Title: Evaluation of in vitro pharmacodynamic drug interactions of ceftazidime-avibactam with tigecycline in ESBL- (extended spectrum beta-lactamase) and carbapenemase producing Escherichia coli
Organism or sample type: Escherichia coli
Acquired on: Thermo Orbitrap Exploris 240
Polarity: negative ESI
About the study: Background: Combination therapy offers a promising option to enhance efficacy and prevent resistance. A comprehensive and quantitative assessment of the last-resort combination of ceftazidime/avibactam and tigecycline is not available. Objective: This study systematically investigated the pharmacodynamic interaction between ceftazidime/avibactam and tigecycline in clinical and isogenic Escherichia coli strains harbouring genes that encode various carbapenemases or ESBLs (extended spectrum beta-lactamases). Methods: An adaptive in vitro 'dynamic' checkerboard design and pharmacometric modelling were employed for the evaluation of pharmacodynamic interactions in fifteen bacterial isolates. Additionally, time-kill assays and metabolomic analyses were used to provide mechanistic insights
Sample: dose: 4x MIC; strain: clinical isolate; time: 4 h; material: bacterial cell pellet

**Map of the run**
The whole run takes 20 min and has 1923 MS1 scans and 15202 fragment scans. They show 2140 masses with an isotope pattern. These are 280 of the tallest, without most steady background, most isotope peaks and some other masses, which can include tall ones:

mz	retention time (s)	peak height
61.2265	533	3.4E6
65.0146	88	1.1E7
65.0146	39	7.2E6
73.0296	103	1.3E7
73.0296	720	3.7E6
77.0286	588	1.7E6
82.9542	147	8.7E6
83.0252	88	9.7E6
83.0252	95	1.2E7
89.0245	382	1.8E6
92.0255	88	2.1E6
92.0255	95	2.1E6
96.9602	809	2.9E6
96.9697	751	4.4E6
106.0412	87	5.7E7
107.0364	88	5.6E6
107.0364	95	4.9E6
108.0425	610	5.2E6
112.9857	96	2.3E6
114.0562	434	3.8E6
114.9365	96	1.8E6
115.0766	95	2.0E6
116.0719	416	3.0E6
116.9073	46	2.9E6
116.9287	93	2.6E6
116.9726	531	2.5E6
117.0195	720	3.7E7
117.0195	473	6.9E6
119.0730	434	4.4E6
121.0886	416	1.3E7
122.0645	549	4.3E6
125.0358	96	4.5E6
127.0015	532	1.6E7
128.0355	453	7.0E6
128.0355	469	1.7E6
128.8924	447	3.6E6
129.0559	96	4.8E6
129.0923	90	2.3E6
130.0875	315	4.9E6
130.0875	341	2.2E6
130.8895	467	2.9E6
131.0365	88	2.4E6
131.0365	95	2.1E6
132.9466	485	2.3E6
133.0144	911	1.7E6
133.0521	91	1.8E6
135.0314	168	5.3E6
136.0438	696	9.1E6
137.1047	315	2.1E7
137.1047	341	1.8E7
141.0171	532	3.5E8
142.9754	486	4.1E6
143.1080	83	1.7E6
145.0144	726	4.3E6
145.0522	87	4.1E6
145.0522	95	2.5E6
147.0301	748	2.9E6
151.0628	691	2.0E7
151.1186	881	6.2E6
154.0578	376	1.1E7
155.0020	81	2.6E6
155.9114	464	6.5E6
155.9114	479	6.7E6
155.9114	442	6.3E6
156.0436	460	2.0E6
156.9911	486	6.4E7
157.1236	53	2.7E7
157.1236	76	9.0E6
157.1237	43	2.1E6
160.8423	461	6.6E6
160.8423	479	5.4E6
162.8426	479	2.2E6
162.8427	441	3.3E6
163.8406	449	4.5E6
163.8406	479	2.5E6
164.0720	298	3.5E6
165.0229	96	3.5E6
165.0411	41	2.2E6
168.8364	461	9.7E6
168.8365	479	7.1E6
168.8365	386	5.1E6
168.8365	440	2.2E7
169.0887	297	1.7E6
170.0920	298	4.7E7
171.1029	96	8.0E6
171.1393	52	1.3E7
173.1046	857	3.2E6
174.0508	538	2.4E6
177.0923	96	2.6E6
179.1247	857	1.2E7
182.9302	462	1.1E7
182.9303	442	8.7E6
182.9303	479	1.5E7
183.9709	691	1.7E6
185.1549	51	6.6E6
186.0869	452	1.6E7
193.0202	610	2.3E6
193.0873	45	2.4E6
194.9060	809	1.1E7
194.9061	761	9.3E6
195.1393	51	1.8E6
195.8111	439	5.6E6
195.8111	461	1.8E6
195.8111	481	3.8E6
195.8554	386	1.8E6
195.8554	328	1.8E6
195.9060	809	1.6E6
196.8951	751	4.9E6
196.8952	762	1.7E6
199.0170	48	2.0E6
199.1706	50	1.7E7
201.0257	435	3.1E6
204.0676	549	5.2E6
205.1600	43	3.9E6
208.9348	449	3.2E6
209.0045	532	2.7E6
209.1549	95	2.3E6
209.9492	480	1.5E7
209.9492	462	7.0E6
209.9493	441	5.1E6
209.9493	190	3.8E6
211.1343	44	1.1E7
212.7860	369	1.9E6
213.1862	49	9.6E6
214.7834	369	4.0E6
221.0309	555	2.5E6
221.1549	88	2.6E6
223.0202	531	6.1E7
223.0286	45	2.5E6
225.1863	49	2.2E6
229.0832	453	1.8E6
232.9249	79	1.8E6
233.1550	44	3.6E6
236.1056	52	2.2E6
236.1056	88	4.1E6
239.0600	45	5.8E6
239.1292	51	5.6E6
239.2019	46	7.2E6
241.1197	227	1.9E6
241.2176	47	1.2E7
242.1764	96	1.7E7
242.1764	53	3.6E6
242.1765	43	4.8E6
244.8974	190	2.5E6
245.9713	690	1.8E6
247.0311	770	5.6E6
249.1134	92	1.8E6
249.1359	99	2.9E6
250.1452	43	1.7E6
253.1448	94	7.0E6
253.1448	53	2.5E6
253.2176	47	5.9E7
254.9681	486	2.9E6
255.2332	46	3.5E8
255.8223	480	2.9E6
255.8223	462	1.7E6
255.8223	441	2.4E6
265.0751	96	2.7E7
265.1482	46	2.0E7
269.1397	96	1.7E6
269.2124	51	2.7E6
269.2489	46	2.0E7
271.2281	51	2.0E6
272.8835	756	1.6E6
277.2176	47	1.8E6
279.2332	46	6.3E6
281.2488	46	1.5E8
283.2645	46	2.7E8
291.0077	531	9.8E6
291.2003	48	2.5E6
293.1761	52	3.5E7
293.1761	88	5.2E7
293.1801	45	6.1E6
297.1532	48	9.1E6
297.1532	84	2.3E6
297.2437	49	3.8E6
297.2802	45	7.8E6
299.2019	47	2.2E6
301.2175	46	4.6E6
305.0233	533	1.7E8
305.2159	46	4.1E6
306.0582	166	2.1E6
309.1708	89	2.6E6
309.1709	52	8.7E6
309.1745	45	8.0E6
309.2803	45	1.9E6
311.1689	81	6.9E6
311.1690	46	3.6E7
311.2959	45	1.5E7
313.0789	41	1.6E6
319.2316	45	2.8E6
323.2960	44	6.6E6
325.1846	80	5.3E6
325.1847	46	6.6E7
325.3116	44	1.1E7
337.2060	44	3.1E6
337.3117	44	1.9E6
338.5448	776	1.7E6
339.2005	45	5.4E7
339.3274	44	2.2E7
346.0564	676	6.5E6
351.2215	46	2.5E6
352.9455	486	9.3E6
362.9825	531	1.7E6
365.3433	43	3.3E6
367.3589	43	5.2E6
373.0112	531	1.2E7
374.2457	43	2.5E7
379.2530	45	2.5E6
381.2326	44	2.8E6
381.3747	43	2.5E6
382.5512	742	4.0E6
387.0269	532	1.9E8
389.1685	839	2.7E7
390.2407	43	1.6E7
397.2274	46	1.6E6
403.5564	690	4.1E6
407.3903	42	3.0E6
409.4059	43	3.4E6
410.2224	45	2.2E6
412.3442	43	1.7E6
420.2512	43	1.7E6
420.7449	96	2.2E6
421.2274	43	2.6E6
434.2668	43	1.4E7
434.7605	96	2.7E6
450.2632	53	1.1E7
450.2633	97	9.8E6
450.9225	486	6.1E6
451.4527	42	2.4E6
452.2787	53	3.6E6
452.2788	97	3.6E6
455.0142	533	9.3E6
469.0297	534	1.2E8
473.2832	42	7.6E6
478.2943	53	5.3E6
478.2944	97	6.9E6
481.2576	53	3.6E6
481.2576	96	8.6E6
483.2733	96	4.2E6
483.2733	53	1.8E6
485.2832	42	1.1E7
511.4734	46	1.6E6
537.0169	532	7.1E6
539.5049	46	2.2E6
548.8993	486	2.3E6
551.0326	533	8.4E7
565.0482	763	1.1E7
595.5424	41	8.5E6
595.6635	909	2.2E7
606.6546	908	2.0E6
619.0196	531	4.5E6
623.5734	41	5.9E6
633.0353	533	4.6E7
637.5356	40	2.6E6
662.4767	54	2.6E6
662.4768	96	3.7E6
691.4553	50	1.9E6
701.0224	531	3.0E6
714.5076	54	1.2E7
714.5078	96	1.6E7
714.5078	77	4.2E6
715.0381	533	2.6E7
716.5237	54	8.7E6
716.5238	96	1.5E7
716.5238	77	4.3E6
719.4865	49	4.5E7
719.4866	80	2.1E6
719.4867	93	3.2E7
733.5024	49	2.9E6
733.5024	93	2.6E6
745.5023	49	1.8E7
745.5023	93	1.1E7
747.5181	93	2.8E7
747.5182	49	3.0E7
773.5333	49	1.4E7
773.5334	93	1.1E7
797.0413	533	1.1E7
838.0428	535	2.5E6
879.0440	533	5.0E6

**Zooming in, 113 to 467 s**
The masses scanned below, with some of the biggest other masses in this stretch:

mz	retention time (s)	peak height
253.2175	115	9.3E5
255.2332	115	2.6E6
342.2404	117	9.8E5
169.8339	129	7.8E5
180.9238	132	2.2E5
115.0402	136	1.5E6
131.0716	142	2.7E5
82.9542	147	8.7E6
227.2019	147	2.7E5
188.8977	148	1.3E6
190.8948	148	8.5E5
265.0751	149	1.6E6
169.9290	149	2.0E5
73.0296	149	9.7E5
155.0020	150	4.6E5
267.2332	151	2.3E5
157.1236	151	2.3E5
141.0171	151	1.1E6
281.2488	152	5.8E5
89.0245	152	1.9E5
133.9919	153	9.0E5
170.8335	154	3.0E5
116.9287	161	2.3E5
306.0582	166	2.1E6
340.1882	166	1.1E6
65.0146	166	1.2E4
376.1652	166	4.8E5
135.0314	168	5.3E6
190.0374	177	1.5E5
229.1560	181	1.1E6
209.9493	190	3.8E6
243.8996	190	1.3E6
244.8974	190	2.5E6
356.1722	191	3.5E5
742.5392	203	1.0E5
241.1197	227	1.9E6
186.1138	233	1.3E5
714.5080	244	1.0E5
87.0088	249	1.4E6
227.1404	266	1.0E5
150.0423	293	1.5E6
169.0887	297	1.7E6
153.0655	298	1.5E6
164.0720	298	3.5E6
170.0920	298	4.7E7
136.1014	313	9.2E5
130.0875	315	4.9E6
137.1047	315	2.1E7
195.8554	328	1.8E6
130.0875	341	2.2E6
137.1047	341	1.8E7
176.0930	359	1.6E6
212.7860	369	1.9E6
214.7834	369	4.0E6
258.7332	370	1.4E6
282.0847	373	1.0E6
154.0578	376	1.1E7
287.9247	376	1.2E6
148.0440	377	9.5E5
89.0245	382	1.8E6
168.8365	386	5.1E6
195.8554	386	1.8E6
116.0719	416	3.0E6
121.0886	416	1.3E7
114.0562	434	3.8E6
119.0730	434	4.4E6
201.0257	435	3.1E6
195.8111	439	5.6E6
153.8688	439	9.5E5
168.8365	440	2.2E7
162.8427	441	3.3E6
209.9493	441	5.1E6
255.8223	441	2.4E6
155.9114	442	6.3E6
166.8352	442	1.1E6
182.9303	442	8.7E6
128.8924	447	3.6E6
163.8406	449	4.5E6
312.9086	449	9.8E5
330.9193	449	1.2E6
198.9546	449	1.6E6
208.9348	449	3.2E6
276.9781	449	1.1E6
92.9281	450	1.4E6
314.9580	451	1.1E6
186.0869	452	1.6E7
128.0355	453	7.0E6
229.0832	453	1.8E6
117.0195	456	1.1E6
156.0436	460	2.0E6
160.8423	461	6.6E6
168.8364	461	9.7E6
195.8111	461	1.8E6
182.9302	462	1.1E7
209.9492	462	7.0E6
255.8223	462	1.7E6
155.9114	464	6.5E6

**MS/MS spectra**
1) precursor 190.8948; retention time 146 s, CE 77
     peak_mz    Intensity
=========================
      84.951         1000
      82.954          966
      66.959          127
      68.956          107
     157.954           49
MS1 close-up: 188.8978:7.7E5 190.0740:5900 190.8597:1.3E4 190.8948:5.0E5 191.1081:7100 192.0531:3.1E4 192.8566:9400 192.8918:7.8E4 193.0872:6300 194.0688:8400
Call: Likely inorganic or metal-containing ion.

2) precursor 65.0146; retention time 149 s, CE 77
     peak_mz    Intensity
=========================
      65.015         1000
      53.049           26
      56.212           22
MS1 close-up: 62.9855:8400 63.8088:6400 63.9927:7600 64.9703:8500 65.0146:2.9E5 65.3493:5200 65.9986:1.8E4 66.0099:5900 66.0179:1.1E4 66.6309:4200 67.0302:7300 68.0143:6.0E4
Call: The ion is C3HN2-. A better scan would help confirm this.

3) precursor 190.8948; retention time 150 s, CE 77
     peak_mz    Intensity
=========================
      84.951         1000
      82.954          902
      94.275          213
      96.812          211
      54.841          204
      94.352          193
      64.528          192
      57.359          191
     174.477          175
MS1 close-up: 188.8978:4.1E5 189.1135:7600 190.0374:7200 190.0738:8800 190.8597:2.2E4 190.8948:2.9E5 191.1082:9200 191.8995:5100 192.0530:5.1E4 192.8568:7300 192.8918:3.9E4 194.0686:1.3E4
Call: Likely inorganic or metal-containing ion.

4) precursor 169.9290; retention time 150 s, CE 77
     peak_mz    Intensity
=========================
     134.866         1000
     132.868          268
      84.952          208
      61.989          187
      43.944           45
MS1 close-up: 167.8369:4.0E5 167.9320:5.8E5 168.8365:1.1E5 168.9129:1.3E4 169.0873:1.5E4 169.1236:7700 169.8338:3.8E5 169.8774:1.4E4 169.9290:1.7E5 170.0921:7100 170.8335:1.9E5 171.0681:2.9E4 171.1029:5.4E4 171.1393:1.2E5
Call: Likely inorganic or metal-containing ion. The spectrum may be mixed.

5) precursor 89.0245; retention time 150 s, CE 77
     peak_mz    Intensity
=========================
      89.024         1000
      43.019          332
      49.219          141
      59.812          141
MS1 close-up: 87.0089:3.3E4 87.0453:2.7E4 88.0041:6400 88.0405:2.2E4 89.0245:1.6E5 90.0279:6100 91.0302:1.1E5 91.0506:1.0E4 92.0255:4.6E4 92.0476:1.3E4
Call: The ion is C3H5O3-. A better scan would help confirm this.
Fragment ions: m/z 43.019 C2H3O- loss of CH2O2 | m/z 89.024 precursor

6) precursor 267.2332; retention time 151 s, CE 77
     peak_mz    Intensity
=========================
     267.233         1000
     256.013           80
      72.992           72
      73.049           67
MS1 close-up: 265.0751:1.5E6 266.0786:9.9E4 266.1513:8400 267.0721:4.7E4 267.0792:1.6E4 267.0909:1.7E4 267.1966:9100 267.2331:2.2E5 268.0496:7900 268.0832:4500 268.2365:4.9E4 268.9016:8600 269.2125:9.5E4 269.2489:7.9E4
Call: Tentative composition C17H31O2-.

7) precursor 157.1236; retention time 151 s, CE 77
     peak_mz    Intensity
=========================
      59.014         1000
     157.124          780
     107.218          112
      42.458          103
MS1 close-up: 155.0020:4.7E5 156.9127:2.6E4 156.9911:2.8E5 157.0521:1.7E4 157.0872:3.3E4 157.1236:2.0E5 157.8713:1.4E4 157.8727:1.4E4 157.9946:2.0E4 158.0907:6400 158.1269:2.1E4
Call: C9H17O2-; most likely C9H18O2 as [M-H]-. No structure assigned. A better scan would help confirm this. The spectrum may be mixed.
Possible structures for C9H18O2 [M-H]- (probability): Heptyl acetate, CCCCCCCOC(C)=O, p=0.26 | not listed, p=0.74
Fragment ions: m/z 59.014 C2H3O2- loss of C7H14 | m/z 157.124 precursor

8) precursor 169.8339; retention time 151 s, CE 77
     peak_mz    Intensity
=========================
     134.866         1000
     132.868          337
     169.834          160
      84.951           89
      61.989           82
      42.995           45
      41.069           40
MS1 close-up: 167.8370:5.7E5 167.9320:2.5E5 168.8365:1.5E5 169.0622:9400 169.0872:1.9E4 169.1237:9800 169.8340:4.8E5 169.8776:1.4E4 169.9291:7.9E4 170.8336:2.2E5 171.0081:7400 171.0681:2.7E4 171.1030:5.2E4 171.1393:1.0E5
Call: Likely inorganic or metal-containing ion.

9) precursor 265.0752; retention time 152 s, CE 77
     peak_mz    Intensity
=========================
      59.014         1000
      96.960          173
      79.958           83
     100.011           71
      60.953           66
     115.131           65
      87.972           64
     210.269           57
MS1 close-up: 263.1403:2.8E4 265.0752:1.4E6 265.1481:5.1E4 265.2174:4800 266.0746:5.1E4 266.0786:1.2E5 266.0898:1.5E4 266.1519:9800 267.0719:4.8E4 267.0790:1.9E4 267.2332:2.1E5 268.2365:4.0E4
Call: C10H17O6S-; most likely C10H18O6S as [M-H]-. No structure assigned. A better scan would help confirm this.
Fragment ions: m/z 59.014 C2H3O2- | m/z 96.960 HO4S-

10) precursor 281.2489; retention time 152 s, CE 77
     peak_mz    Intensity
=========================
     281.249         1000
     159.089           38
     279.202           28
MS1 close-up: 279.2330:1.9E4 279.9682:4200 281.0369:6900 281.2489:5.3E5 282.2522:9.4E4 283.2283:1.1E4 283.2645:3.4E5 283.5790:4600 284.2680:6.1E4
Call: The ion is C18H33O2-. A better scan would help confirm this.

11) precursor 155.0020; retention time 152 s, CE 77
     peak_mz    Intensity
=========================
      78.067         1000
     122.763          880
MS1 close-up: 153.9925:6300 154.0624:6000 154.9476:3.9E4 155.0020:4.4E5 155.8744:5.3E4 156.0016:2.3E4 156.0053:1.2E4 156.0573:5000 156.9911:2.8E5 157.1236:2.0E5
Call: Tentative composition C3H7O5S-. A better scan would help confirm this.

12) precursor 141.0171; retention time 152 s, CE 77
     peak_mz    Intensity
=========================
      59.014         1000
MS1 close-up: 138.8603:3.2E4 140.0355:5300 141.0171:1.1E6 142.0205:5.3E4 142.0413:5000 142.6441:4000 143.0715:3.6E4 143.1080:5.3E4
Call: Tentative composition C4H6NaO4-. Another ion of the same compound would help confirm this.
Fragment ions: m/z 59.014 C2H3O2- loss of C2H3NaO2

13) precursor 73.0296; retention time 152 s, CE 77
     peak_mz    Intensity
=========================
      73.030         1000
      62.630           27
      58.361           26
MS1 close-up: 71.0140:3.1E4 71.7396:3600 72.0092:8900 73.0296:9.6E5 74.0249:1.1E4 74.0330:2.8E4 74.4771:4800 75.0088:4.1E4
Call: The ion is C3H5O2-. A better scan would help confirm this.

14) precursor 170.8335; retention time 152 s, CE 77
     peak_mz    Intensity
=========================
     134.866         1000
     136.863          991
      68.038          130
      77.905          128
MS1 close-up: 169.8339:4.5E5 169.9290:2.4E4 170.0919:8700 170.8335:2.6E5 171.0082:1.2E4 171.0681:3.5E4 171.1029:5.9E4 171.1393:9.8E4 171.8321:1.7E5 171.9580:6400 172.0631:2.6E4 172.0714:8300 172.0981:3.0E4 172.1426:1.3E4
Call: Likely inorganic or metal-containing ion.

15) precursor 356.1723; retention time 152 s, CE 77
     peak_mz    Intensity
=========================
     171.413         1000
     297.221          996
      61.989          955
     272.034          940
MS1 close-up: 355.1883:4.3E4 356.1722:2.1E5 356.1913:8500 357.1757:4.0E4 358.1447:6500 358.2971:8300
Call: Tentative composition C17H26NO7-. A better scan would help confirm this. Much of the strong signal is not assigned to this ion.

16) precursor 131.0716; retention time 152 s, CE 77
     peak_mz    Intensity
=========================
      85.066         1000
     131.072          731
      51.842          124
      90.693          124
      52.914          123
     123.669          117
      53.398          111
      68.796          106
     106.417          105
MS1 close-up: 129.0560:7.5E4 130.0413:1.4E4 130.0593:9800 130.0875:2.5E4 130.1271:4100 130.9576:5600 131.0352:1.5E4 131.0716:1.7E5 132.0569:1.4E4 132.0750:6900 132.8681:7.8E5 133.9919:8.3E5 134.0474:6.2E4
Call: The ion is C6H11O3-. A better scan would help confirm this.
Fragment ions: m/z 85.066 C5H9O- loss of CH2O2 | m/z 131.072 precursor

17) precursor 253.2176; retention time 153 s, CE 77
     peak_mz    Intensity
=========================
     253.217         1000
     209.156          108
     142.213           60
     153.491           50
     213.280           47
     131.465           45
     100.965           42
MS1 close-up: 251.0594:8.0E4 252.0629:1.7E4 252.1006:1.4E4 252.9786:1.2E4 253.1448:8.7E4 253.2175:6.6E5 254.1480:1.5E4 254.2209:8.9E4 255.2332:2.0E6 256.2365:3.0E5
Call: The ion is C16H29O2-. A better scan would help confirm this.

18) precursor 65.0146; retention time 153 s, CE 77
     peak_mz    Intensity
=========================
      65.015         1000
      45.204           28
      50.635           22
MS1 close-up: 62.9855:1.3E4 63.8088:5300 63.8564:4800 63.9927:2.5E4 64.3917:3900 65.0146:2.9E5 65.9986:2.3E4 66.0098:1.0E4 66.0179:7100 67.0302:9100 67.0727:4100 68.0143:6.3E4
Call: The ion is C3HN2-. A better scan would help confirm this.

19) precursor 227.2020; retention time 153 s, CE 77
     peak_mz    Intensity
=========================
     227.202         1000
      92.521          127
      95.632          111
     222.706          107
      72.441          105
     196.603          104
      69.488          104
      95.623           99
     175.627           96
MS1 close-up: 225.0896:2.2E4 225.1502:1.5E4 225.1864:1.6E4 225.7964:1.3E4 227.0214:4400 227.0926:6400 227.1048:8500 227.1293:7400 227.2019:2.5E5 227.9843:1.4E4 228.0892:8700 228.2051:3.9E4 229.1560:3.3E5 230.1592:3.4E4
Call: The ion is C14H27O2-. A better scan would help confirm this.

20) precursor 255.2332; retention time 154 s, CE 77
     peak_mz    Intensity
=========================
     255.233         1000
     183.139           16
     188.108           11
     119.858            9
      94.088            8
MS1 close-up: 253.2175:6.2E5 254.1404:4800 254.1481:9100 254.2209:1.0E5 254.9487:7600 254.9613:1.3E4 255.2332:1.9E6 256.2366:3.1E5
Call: The ion is C16H31O2-.

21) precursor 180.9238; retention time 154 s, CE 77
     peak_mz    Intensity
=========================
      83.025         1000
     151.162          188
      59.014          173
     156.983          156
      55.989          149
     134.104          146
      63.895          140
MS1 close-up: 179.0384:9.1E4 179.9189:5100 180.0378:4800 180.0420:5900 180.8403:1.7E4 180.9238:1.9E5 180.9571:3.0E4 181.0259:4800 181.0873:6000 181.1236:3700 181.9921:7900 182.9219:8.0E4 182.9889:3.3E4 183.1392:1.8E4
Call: Unassigned.

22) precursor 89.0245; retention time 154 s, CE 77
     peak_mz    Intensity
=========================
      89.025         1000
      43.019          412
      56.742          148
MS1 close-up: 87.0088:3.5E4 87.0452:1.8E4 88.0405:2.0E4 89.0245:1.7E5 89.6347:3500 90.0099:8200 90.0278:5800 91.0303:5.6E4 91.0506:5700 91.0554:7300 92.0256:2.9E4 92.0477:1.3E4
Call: The ion is C3H5O3-. A better scan would help confirm this.
Fragment ions: m/z 43.019 C2H3O- loss of CH2O2 | m/z 89.025 precursor

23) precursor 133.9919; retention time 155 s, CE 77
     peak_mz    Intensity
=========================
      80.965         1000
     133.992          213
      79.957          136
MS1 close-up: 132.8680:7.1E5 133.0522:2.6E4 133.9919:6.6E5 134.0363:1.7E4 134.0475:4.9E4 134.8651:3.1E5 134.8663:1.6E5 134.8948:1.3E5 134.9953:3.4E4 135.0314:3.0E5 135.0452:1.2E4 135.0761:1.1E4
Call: [M-H]- of C3H5NO3S; a weak lead is 2-cyanoethanesulfonic acid, N#CCCS(=O)(=O)O or something close to it.
Possible structures for C3H5NO3S [M-H]- (probability): 2-cyanoethanesulfonic acid, N#CCCS(=O)(=O)O, p=0.46 | not listed, p=0.54
Fragment ions: m/z 80.965 HO3S- loss of C3H3N | m/z 133.992 precursor

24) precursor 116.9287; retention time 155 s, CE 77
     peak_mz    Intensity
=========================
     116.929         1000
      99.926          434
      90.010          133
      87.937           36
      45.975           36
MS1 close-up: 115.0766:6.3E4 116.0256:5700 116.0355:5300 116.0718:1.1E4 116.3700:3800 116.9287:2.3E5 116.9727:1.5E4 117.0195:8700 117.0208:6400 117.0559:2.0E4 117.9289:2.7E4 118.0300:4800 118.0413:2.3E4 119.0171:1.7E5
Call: Likely inorganic or metal-containing ion.

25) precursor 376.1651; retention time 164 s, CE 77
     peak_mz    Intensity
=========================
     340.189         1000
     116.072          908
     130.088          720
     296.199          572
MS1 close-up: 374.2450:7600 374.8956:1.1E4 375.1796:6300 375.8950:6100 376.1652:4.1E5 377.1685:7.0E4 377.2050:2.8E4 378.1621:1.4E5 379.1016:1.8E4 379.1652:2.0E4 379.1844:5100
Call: C16H27ClN3O5-; most likely C16H27N3O5 as [M+Cl]-. No structure assigned. Another ion of the same compound would help confirm this.
Fragment ions: m/z 116.072 C5H10NO2- | m/z 130.088 C6H12NO2- | m/z 340.189 C16H26N3O5- loss of HCl

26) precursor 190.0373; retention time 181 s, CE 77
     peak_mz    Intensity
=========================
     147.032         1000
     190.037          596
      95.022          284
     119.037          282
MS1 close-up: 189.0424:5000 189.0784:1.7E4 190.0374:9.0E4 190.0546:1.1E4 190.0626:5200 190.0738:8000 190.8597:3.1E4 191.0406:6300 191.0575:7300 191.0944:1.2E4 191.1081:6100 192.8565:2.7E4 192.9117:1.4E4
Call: C7H4N5O2-; most likely C7H5N5O2 as [M-H]-. No structure assigned.
Possible structures for C7H5N5O2 [M-H]- (probability): 2-amino-4-oxo-1H-pteridine-6-carbaldehyde, Nc1nc(=O)c2nc(C=O)cnc2[nH]1, p=0.43 | 3,4-dihydro-1H-imidazo[1,2-a]purine-2,9-dione, O=c1[nH]c2[nH]c3nccn3c(=O)c2[nH]1, p=0.07 | N#CC1C=NC2=NC(N)=NC(=O)C21O (in silico), p=0.03 | not listed, p=0.47
Fragment ions: m/z 119.037 C5H3N4- loss of C2HNO2 | m/z 190.037 precursor

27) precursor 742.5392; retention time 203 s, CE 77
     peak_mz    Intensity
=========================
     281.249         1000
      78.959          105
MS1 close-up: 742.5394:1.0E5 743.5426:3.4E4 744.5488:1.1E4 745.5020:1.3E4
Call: C41H77NO8P-; most likely C41H78NO8P as [M-H]-. No structure assigned.
Fragment ions: m/z 78.959 O3P- | m/z 281.249 C18H33O2-

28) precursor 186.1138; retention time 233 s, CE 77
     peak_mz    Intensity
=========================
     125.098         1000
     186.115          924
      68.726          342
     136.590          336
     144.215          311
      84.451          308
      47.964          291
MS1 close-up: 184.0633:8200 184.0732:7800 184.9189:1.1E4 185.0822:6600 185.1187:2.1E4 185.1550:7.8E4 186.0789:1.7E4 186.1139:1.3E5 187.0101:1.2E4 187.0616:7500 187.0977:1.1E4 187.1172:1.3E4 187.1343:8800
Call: The ion is C9H16NO3-. A better scan would help confirm this.

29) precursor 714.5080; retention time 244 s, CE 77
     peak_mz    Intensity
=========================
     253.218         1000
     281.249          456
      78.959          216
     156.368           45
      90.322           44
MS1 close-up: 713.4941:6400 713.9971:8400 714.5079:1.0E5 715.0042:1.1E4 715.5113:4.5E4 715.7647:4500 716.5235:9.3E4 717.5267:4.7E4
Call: C39H73NO8P-; most likely C39H74NO8P as [M-H]-. No structure assigned.
Fragment ions: m/z 78.959 O3P- | m/z 253.218 C16H29O2- | m/z 281.249 C18H33O2-

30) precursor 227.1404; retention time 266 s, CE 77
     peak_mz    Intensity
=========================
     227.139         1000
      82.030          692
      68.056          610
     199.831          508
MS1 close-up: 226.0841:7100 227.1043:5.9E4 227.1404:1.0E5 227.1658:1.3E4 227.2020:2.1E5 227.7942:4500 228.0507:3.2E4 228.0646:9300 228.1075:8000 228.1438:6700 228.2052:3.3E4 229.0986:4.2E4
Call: Tentative composition C11H19N2O3-. The spectrum may be mixed.

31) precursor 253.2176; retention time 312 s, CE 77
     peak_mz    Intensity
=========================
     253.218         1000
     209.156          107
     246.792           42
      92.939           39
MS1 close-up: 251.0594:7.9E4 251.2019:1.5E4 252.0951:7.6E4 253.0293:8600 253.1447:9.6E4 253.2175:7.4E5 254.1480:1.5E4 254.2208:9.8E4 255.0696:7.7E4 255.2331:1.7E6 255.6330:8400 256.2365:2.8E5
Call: A weak lead: FA 16:1, C16H30O2, [M-H]-.
Fragment ions: m/z 209.156 C13H21O2- loss of C3H8 | m/z 253.218 precursor

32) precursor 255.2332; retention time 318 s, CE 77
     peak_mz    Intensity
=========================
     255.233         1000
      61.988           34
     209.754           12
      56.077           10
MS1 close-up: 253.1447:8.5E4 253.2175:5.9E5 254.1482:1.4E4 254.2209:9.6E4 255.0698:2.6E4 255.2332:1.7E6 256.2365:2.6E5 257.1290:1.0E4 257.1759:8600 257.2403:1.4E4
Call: The ion is C16H31O2-.

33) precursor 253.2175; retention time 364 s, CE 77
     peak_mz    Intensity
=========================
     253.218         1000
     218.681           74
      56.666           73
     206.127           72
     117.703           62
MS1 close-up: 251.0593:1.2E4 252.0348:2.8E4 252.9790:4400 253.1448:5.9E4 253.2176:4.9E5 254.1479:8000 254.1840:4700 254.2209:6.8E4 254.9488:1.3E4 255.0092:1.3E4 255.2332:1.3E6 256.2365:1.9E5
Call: The ion is C16H29O2-. A better scan would help confirm this.

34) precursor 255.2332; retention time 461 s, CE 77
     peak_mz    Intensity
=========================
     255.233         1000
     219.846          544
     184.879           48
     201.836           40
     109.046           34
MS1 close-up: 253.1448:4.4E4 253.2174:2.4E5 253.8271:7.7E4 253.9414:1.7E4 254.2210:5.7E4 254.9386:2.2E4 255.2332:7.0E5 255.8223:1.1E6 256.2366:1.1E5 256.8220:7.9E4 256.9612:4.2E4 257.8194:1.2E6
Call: The ion is C16H31O2-.

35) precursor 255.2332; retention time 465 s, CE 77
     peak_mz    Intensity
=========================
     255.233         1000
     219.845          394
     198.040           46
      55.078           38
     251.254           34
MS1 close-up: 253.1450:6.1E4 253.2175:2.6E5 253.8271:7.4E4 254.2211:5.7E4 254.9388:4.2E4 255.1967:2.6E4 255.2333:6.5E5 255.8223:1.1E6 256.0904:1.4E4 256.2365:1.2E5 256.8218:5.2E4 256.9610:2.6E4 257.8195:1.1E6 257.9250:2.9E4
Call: The ion is C16H31O2-.

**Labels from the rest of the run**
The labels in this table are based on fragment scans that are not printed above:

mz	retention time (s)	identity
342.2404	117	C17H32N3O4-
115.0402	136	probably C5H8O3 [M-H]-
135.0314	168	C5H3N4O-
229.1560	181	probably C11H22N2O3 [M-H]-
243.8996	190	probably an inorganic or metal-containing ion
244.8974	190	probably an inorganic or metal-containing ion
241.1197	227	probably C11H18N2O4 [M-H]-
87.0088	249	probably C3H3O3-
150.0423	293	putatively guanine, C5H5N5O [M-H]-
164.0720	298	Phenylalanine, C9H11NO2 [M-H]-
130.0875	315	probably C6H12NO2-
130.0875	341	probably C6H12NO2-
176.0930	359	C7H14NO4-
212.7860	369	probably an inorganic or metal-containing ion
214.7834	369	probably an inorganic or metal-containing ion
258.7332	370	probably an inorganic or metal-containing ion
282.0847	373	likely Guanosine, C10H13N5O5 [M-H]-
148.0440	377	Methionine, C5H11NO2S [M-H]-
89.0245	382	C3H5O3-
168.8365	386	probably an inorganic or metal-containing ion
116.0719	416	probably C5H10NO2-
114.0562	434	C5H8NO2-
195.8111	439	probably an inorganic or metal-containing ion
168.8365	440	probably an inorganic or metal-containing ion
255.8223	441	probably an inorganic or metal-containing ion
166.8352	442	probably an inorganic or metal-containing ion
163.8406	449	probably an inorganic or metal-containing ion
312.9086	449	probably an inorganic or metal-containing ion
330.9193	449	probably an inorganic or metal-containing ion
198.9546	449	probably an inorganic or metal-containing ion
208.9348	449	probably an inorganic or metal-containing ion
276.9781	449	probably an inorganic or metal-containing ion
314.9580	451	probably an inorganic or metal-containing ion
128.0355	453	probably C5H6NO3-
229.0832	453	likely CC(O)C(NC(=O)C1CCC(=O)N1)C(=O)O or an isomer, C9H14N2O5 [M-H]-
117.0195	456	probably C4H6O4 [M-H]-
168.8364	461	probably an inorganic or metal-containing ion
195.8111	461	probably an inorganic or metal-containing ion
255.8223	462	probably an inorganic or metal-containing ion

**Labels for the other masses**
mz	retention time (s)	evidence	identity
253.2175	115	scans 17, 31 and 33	tentatively FA 16:1, C16H30O2 [M-H]-
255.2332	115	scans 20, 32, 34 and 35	probably C16H31O2-
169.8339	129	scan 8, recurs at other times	probably an inorganic or metal-containing ion (perhaps background, or a peak's tail)
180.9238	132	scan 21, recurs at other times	unlabelled (perhaps background, or a peak's tail)
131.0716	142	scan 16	probably C6H11O3-
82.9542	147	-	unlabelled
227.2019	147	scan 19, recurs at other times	probably C14H27O2- (perhaps background, or a peak's tail)
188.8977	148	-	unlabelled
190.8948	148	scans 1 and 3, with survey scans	probably an isotope peak of 188.8977
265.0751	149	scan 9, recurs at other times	probably C10H18O6S [M-H]- (perhaps background, or a peak's tail)
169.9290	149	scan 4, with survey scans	probably an isotope peak of 167.9320
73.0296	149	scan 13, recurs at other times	probably C3H5O2- (perhaps background, or a peak's tail)
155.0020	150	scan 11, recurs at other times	tentatively C3H7O5S- (perhaps background, or a peak's tail)
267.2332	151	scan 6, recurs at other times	tentatively C17H31O2- (perhaps background, or a peak's tail)
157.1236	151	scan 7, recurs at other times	probably C9H18O2 [M-H]- (the spectrum may be mixed) (perhaps background, or a peak's tail)
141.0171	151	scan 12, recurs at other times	tentatively C4H6NaO4- (perhaps background, or a peak's tail)
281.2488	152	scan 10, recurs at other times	probably C18H33O2- (perhaps background, or a peak's tail)
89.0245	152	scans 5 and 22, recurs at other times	probably C3H5O3- (perhaps background, or a peak's tail)
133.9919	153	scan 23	tentatively 2-cyanoethanesulfonic acid or an isomer, C3H5NO3S [M-H]-
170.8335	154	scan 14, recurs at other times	probably an inorganic or metal-containing ion (perhaps background, or a peak's tail)
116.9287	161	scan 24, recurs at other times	probably an inorganic or metal-containing ion (perhaps background, or a peak's tail)
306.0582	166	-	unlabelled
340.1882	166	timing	probably [M-H]- of the molecule that gives 376.1652 (C16H27N3O5)
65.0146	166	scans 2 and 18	probably C3HN2-
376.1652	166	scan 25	probably C16H27N3O5 [M+Cl]-
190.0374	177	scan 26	probably C7H5N5O2 [M-H]-
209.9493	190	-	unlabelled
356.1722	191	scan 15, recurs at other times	tentatively C17H26NO7- (the spectrum may be mixed) (perhaps background, or a peak's tail)
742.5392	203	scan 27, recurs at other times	probably C41H78NO8P [M-H]- (perhaps background, or a peak's tail)
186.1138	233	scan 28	probably C9H16NO3-
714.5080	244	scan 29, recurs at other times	probably C39H74NO8P [M-H]- (perhaps background, or a peak's tail)
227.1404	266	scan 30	tentatively C11H19N2O3- (the spectrum may be mixed)
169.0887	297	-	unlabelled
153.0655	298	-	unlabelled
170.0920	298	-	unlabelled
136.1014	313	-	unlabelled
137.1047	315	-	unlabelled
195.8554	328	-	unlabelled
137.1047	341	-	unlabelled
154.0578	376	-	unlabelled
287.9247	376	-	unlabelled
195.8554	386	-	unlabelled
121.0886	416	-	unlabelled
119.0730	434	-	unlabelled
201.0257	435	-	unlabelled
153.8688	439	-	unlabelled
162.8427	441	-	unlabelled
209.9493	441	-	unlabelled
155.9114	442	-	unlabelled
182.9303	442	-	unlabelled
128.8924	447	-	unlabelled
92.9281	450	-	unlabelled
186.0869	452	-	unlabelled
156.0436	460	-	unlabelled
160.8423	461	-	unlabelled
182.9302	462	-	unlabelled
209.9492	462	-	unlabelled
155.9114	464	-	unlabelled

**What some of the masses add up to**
- At 166 s, 2 masses probably come from one molecule, C16H27N3O5: 376.1652 [M+Cl]- and 340.1882 [M-H]-.